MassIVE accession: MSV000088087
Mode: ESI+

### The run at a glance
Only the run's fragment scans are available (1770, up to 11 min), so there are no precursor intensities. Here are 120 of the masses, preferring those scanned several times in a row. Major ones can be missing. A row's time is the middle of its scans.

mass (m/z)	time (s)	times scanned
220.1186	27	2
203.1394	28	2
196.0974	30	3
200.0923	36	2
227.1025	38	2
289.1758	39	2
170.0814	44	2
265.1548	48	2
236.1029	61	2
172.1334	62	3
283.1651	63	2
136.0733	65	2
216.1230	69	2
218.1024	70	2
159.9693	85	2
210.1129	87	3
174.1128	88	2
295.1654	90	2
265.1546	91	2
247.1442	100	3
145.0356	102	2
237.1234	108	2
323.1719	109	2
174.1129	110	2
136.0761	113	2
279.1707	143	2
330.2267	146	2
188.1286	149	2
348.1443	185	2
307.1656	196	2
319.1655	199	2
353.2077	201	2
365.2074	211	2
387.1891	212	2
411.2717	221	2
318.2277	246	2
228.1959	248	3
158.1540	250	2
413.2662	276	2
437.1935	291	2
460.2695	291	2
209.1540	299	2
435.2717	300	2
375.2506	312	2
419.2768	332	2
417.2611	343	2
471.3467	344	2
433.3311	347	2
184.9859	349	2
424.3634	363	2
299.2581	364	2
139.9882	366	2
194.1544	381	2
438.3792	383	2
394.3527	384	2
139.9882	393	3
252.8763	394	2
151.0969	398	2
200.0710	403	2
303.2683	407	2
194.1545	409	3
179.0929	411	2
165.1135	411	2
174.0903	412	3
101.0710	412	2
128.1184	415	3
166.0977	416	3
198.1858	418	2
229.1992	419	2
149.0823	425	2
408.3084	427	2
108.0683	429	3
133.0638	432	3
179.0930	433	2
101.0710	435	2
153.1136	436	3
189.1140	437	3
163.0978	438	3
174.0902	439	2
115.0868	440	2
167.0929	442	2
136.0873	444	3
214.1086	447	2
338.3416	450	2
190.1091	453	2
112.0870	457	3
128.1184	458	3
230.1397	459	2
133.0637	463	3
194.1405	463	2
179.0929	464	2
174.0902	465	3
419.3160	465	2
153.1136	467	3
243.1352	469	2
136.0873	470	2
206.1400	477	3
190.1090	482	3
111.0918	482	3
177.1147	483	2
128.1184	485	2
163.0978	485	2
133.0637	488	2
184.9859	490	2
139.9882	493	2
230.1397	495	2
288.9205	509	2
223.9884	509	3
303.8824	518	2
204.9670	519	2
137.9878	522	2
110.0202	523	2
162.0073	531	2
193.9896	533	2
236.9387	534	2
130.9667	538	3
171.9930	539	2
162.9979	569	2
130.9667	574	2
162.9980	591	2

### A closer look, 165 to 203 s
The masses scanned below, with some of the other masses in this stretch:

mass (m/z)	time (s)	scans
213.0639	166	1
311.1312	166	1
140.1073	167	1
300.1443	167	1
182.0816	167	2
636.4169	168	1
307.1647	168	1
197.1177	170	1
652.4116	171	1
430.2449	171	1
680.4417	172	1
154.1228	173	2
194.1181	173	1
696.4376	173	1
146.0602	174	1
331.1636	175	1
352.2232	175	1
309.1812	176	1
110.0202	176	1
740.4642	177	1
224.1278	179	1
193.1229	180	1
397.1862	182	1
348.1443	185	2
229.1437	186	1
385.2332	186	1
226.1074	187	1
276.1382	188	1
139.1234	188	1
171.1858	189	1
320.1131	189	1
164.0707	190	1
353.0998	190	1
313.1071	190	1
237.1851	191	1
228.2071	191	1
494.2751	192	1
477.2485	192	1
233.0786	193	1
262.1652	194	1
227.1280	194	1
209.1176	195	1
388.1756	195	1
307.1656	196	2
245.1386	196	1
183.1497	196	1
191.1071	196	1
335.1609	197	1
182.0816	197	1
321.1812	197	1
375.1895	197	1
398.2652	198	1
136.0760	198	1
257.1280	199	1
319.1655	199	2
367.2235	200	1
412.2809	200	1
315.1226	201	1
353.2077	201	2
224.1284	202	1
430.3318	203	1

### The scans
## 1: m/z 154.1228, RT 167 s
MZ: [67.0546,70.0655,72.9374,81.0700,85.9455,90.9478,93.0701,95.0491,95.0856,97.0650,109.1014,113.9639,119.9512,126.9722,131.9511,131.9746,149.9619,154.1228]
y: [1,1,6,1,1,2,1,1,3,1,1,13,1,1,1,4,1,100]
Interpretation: Reads as inorganic or metal-containing ion.

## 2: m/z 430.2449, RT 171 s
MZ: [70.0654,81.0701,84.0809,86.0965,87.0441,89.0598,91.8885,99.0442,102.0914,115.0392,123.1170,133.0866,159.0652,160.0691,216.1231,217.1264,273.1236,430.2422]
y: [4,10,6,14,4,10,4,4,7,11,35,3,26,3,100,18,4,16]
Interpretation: Likely COC(=O)CCC(=O)OCCN1C(C)(C)CC(OC(=O)CCC(=O)OC)CC1(C)C (C21H35NO8, [M+H]+). Class: Carboxylic acids and derivatives.
Chance of each structure for C21H35NO8 [M+H]+:
  COC(=O)CCC(=O)OCCN1C(C)(C)CC(OC(=O)CCC(=O)OC)CC1(C)C 76%
  not listed 24%
Peaks:
  70.0654 C4H8N+
  81.0701 C6H9+
  84.0809 C5H10N+ tetrahydropyridinium (piperidine type)
  86.0965 C5H12N+
  89.0598 C4H9O2+
  99.0442 C5H7O2+
  102.0914 C5H12NO+
  115.0392 C5H7O3+
  123.1170 C9H15+
  159.0652 C7H11O4+
  216.1231 C10H18NO4+
  430.2422 C21H36NO8+ precursor

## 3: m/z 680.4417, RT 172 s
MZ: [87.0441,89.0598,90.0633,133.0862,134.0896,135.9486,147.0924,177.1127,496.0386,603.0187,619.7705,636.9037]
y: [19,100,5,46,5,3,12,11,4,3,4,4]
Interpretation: [M+NH4]+ of C30H62O15; a weak lead is OCCOCCOCCOCCOCCOCCOCCCCOCCOCCOCCOCCOCCOCCOCCO or something close to it. Class: Organooxygen compounds.
Peaks:
  87.0441 C4H7O2+
  89.0598 C4H9O2+
  133.0862 C6H13O3+
  177.1127 C8H17O4+

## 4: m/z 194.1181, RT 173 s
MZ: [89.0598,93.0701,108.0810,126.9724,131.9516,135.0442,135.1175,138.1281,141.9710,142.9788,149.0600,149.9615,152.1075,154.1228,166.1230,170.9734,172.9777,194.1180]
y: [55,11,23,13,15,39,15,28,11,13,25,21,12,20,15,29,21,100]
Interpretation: Ion formula probably C11H16NO2+. A better scan would help confirm this.
Peaks:
  93.0701 C7H9+
  108.0810 C7H10N+ (C4H6O2 lost)
  135.0442 C8H7O2+ (C3H9N lost)
  135.1175 C10H15+ (CHNO2 lost)
  138.1281 C9H16N+ (C2O2 lost)
  149.0600 C9H9O2+ (C2H7N lost)
  152.1075 C9H14NO+ (C2H2O lost)
  166.1230 C10H16NO+ (CO lost)
  194.1180 C11H16NO2+ precursor

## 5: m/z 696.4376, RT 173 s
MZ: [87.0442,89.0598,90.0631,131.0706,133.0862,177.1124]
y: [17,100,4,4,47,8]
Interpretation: Likely HO-PEG15-OH, OCCOCCOCCOCCOCCOCCOCCOCCOCCOCCOCCOCCOCCOCCOCCO (C30H62O16, [M+NH4]+). Class: Organooxygen compounds.
Chance of each structure for C30H62O16 [M+NH4]+:
  HO-PEG15-OH, OCCOCCOCCOCCOCCOCCOCCOCCOCCOCCOCCOCCOCCOCCOCCO 89%
  not listed 11%
Peaks:
  87.0442 C4H7O2+
  89.0598 C4H9O2+
  133.0862 C6H13O3+
  177.1124 C8H17O4+

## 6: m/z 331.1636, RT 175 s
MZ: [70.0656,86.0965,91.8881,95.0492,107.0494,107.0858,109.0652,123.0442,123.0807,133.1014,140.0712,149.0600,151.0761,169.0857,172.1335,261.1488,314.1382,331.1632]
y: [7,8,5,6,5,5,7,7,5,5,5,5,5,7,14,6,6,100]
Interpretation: Ion formula probably C16H24N2NaO4+. A better scan would help confirm this.
Peaks:
  70.0656 C4H8N+
  86.0965 C5H12N+
  95.0492 C6H7O+
  107.0494 C7H7O+
  107.0858 C8H11+
  109.0652 C7H9O+
  123.0442 C7H7O2+
  123.0807 C8H11O+
  133.1014 C10H13+
  140.0712 C7H10NO2+
  149.0600 C9H9O2+
  151.0761 C9H11O2+
  169.0857 C9H13O3+
  172.1335 C9H18NO2+
  261.1488 C16H21O3+ (H3N2NaO lost)
  331.1632 C16H24N2NaO4+ precursor

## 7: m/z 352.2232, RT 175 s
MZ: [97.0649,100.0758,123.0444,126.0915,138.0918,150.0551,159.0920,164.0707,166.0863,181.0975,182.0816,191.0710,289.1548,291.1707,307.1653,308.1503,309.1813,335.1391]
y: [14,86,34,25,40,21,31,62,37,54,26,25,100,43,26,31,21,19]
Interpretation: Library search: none. Tentative formulas, best first: C18H30N3O4+ 0.76. Top candidate: [M+H]+ of C18H29N3O4. Under C18H30N3O4+: assigned product ions: 309.1813 C16H25N2O4+, 307.1653 C16H23N2O4+, 291.1707 C16H23N2O3+, 289.1548 C16H21N2O3+, 191.0710 C11H11O3+, 182.0816 C9H12NO3+, 181.0975 C9H13N2O2+, 166.0863 C9H12NO2+, 164.0707 C9H10NO2+, 159.0920 C10H11N2+, 150.0551 C8H8NO2+, 138.0918 C8H12NO+, 126.0915 C7H12NO+, 123.0444 C7H7O2+, 100.0758 C5H10NO+, 97.0649 C6H9O+. Precursor loses C2H7N to 307.1653.

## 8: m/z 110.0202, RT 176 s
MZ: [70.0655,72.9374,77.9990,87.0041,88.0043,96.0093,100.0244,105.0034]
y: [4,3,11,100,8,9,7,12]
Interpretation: Reads as inorganic or metal-containing ion. A better scan would help confirm this.

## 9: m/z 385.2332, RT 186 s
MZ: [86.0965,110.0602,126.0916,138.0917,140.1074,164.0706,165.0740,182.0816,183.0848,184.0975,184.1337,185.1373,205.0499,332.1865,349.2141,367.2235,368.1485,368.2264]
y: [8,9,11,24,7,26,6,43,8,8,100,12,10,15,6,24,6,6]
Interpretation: Formula C19H32N2O6 ([M+H]+), rings plus double bonds: 5. No structure assigned.
Peaks:
  86.0965 C5H12N+
  110.0602 C6H8NO+
  126.0916 C7H12NO+
  138.0917 C8H12NO+
  140.1074 C8H14NO+
  164.0706 C9H10NO2+
  182.0816 C9H12NO3+
  184.0975 C9H14NO3+
  184.1337 C10H18NO2+
  205.0499 C11H9O4+
  332.1865 C19H26NO4+ (2 H2O + NH3 lost)
  367.2235 C19H31N2O5+ (H2O lost)

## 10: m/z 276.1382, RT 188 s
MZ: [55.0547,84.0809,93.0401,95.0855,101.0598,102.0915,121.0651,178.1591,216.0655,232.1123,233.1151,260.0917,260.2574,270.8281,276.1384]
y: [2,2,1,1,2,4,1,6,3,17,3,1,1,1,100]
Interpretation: Ion formula probably C19H18NO+.
Chance of each structure for C19H18NO [M]+:
  2-[(E)-2-(4-methoxyphenyl)ethenyl]-1-methylquinolin-1-ium, COc1ccc(C=Cc2ccc3ccccc3[n+]2C)cc1 13%
  not listed 87%
Peaks:
  55.0547 C4H7+
  84.0809 C5H10N+
  95.0855 C7H11+
  121.0651 C8H9O+
  232.1123 C17H14N+ (C2H4O lost)
  276.1384 C19H18NO+ precursor

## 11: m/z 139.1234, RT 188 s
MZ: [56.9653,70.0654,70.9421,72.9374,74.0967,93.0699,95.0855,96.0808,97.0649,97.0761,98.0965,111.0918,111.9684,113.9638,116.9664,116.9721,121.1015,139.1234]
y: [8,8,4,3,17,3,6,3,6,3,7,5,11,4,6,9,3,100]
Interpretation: Ion formula probably C8H15N2+. The call may need more than this one scan.

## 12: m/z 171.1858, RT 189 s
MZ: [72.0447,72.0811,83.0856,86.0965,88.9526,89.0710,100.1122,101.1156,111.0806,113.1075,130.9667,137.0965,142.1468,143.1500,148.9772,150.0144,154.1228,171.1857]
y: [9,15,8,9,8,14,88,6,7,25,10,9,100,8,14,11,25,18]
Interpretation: Likely formula C10H22N2 ([M+H]+, ion C10H23N2+).
Chance of each structure for C10H22N2 [M+H]+:
  N,N,N',N'-tetraethylethene-1,2-diamine, CCN(C=CN(CC)CC)CC 15%
  not listed 85%
Peaks:
  72.0811 C4H10N+ (C6H13N lost)
  83.0856 C6H11+ (C4H12N2 lost)
  86.0965 C5H12N+ (C5H11N lost)
  100.1122 C6H14N+ (C4H9N lost)
  113.1075 C6H13N2+ (C4H10 lost)
  171.1857 C10H23N2+ precursor

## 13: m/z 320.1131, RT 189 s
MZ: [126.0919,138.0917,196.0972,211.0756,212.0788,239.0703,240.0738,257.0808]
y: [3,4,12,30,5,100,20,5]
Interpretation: Likely formula C16H14O6 ([M+NH4]+, ion C16H18NO6+).
Peaks:
  196.0972 C10H14NO3+
  211.0756 C14H11O2+
  239.0703 C15H11O3+
  257.0808 C15H13O4+ (CH5NO2 lost)

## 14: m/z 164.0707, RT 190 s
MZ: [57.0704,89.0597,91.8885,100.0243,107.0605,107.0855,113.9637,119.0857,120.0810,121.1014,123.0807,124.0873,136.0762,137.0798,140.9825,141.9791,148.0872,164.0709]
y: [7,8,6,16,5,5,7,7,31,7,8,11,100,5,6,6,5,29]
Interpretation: Composition C9H10NO2+; not identified further. A better scan would help confirm this.
Peaks:
  120.0810 C8H10N+ (CO2 lost)
  136.0762 C8H10NO+ (CO lost)
  164.0709 C9H10NO2+ precursor

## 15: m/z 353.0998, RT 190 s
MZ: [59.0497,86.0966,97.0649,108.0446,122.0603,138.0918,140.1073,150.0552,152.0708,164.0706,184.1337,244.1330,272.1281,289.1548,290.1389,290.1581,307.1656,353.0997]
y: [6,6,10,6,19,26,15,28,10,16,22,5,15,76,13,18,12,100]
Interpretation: Ion formula probably C18H18NaO6+. Another ion of the same compound would help confirm this. Much of the strong signal is not assigned to this ion.

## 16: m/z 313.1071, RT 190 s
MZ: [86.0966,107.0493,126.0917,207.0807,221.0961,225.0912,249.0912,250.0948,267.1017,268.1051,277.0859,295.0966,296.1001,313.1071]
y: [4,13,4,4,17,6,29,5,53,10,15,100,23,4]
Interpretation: Likely formula C18H16O5 ([M+H]+, ion C18H17O5+).
Peaks:
  107.0493 C7H7O+
  207.0807 C15H11O+
  221.0961 C16H13O+ (C2H4O4 lost)
  225.0912 C15H13O2+ (C3H4O3 lost)
  249.0912 C17H13O2+ (CH2O2 + H2O lost)
  267.1017 C17H15O3+ (CH2O2 lost)
  277.0859 C18H13O3+ (2 H2O lost)
  295.0966 C18H15O4+ (H2O lost)
  313.1071 C18H17O5+ precursor

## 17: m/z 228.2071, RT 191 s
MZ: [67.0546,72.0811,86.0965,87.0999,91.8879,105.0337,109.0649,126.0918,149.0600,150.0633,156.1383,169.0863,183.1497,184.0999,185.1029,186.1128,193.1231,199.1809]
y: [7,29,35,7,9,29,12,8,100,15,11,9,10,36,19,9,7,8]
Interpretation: Ion formula probably C12H26N3O+. The call may need more than this one scan.

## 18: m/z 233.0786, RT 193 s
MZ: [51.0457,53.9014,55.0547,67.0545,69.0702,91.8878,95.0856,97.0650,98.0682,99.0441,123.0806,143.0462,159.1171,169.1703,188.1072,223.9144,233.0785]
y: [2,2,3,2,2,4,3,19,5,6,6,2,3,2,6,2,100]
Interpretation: Ion formula probably C11H14NaO4+. A better scan would help confirm this.
Peaks:
  55.0547 C4H7+
  67.0545 C5H7+
  69.0702 C5H9+
  95.0856 C7H11+
  97.0650 C6H9O+
  99.0441 C5H7O2+
  123.0806 C8H11O+
  143.0462 C8H8NaO+ (C3H6O3 lost)
  233.0785 C11H14NaO4+ precursor

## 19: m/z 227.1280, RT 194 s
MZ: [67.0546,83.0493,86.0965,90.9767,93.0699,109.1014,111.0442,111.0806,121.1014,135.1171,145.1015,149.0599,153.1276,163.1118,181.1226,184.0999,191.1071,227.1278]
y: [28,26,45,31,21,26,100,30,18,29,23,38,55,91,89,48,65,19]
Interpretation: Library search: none. No formula scored well. Precursor loses 2 H2O to 191.1071, CH2O2 to 181.1226, CH2O2 + H2O to 163.1118, C2H2O3 to 153.1276. Small ions: 163.1118 C11H15O+, 153.1276 C10H17O+, 135.1171 C10H15+, 121.1014 C9H13+, 111.0806 C7H11O+, 111.0442 C6H7O2+, 109.1014 C8H13+, 93.0699 C7H9+, 86.0965 C5H12N+, 83.0493 C5H7O+, 67.0546 C5H7+. Commonly read as 86.0965 (leucine or isoleucine immonium), though other structures fit.

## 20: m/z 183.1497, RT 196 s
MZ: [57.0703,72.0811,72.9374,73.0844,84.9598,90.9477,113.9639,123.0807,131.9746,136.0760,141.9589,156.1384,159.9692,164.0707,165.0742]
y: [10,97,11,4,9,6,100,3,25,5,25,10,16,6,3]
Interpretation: Likely formula C10H18N2O ([M+H]+, ion C10H19N2O+). Much of the strong signal is not assigned to this ion.

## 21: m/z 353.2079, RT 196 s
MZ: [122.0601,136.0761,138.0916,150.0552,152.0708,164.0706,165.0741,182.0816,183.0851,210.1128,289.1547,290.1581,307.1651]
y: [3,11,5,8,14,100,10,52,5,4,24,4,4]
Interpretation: Ion formula probably C18H29N2O5+. Another ion of the same compound would help confirm this.
Peaks:
  136.0761 C8H10NO+
  138.0916 C8H12NO+
  150.0552 C8H8NO2+
  152.0708 C8H10NO2+
  164.0706 C9H10NO2+
  182.0816 C9H12NO3+
  289.1547 C16H21N2O3+
  307.1651 C16H23N2O4+ (C2H6O lost)

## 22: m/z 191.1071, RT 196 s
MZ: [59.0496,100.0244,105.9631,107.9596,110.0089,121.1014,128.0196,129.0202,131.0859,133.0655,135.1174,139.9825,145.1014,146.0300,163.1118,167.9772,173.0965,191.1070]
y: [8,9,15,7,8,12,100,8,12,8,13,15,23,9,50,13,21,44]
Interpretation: Composition C12H15O2+; not identified further. A better scan would help confirm this.

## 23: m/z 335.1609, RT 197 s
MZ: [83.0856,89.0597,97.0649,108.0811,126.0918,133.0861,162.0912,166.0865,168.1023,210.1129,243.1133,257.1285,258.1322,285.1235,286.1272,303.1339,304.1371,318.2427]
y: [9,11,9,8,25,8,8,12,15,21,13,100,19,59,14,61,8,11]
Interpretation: Likely formula C17H22N2O5 ([M+H]+, ion C17H23N2O5+).
Peaks:
  83.0856 C6H11+
  97.0649 C6H9O+
  108.0811 C7H10N+
  126.0918 C7H12NO+
  162.0912 C10H12NO+
  166.0865 C9H12NO2+
  168.1023 C9H14NO2+
  210.1129 C11H16NO3+
  243.1133 C14H15N2O2+ (C3H8O3 lost)
  257.1285 C15H17N2O2+ (C2H6O3 lost)
  285.1235 C16H17N2O3+
  303.1339 C16H19N2O4+ (CH4O lost)

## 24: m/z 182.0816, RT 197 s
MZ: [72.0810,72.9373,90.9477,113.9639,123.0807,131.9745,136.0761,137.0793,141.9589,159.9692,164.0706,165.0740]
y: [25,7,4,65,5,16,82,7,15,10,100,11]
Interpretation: Ion formula probably C9H12NO3+.
Chance of each structure for C9H11NO3 [M+H]+:
  Tyrosine, NC(Cc1ccc(O)cc1)C(=O)O 12%
  not listed 88%
Peaks:
  123.0807 C8H11O+ (CHNO2 lost)
  136.0761 C8H10NO+ (CH2O2 lost)
  164.0706 C9H10NO2+ (H2O lost)

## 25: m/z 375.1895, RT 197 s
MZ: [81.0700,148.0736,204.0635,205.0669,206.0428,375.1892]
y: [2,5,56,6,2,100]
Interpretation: Ion formula probably C18H28N2NaO5+.
Peaks:
  148.0736 C7H11NNaO+
  204.0635 C9H11NNaO3+
  375.1892 C18H28N2NaO5+ precursor

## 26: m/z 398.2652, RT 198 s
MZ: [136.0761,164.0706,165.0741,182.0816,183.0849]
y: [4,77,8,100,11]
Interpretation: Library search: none. Tentative formulas, best first: C20H36N3O5+ 0.89. Top candidate: [M+H]+ of C20H35N3O5. Under C20H36N3O5+: peaks explained: 182.0816 C9H12NO3+, 164.0706 C9H10NO2+, 136.0761 C8H10NO+.

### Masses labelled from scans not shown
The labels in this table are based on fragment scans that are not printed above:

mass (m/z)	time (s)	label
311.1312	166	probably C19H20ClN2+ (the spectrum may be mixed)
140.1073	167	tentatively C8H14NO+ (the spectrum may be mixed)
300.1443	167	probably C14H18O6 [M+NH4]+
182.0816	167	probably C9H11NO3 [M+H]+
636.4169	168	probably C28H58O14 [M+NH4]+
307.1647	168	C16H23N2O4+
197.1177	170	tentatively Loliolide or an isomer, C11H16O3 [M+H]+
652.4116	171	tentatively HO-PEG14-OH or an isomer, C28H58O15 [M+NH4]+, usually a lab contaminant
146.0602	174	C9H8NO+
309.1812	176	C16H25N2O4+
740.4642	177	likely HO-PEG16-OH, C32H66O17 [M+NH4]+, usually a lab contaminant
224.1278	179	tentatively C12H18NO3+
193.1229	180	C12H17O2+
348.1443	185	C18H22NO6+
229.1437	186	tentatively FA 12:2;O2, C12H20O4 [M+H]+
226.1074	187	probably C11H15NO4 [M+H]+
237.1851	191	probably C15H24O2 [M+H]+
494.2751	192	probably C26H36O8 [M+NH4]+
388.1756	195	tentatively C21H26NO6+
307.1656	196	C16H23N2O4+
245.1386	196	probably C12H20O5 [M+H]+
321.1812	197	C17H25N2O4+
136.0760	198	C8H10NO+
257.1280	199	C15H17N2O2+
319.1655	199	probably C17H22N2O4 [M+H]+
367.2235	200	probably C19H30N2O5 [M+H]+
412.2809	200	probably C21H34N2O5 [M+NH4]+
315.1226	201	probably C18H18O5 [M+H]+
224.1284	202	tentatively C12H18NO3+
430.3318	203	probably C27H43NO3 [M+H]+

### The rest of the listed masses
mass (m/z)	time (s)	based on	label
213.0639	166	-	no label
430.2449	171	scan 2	likely COC(=O)CCC(=O)OCCN1C(C)(C)CC(OC(=O)CCC(=O)OC)CC1(C)C, C21H35NO8 [M+H]+, usually a lab contaminant
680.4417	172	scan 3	tentatively OCCOCCOCCOCCOCCOCCOCCCCOCCOCCOCCOCCOCCOCCOCCO or an isomer, C30H62O15 [M+NH4]+, usually a lab contaminant
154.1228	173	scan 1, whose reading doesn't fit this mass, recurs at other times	no label (perhaps background, or a peak's tail)
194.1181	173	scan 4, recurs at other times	tentatively C11H16NO2+ (perhaps background, or a peak's tail)
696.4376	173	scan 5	likely HO-PEG15-OH, C30H62O16 [M+NH4]+, usually a lab contaminant
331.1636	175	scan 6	tentatively C16H24N2NaO4+
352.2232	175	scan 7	no label
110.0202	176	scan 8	probably an inorganic or metal-containing ion
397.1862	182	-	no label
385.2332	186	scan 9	probably C19H32N2O6 [M+H]+
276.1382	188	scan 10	tentatively C19H18NO+
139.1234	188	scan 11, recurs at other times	tentatively C8H15N2+ (perhaps background, or a peak's tail)
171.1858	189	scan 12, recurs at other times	probably C10H22N2 [M+H]+ (perhaps background, or a peak's tail)
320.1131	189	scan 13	probably C16H14O6 [M+NH4]+
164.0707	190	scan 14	probably C9H10NO2+
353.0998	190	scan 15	tentatively C18H18NaO6+ (the spectrum may be mixed)
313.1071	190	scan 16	probably C18H16O5 [M+H]+
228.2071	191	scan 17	tentatively C12H26N3O+
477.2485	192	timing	probably [M+H]+ of the molecule that gives 494.2751 (C26H36O8)
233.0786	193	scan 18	tentatively C11H14NaO4+
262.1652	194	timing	probably [M+NH4]+ of the molecule that gives 245.1386 (C12H20O5)
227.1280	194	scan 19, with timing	probably [M+H-H2O]+ of the molecule that gives 245.1386 (C12H20O5)
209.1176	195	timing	probably [M+H-2H2O]+ of the molecule that gives 245.1386 (C12H20O5)
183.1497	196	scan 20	probably C10H18N2O [M+H]+ (the spectrum may be mixed)
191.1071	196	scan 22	probably C12H15O2+
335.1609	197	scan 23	probably C17H22N2O5 [M+H]+
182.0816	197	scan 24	tentatively C9H12NO3+
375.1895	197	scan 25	tentatively C18H28N2NaO5+
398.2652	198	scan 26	no label
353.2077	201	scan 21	tentatively C18H29N2O5+

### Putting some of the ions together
- At 192 s, 2 masses probably come from one molecule, C26H36O8: 494.2751 [M+NH4]+ and 477.2485 [M+H]+.
- At 196 s, 4 masses probably come from one molecule, C12H20O5: 245.1386 [M+H]+, 262.1652 [M+NH4]+, 227.1280 [M+H-H2O]+ and 209.1176 [M+H-2H2O]+.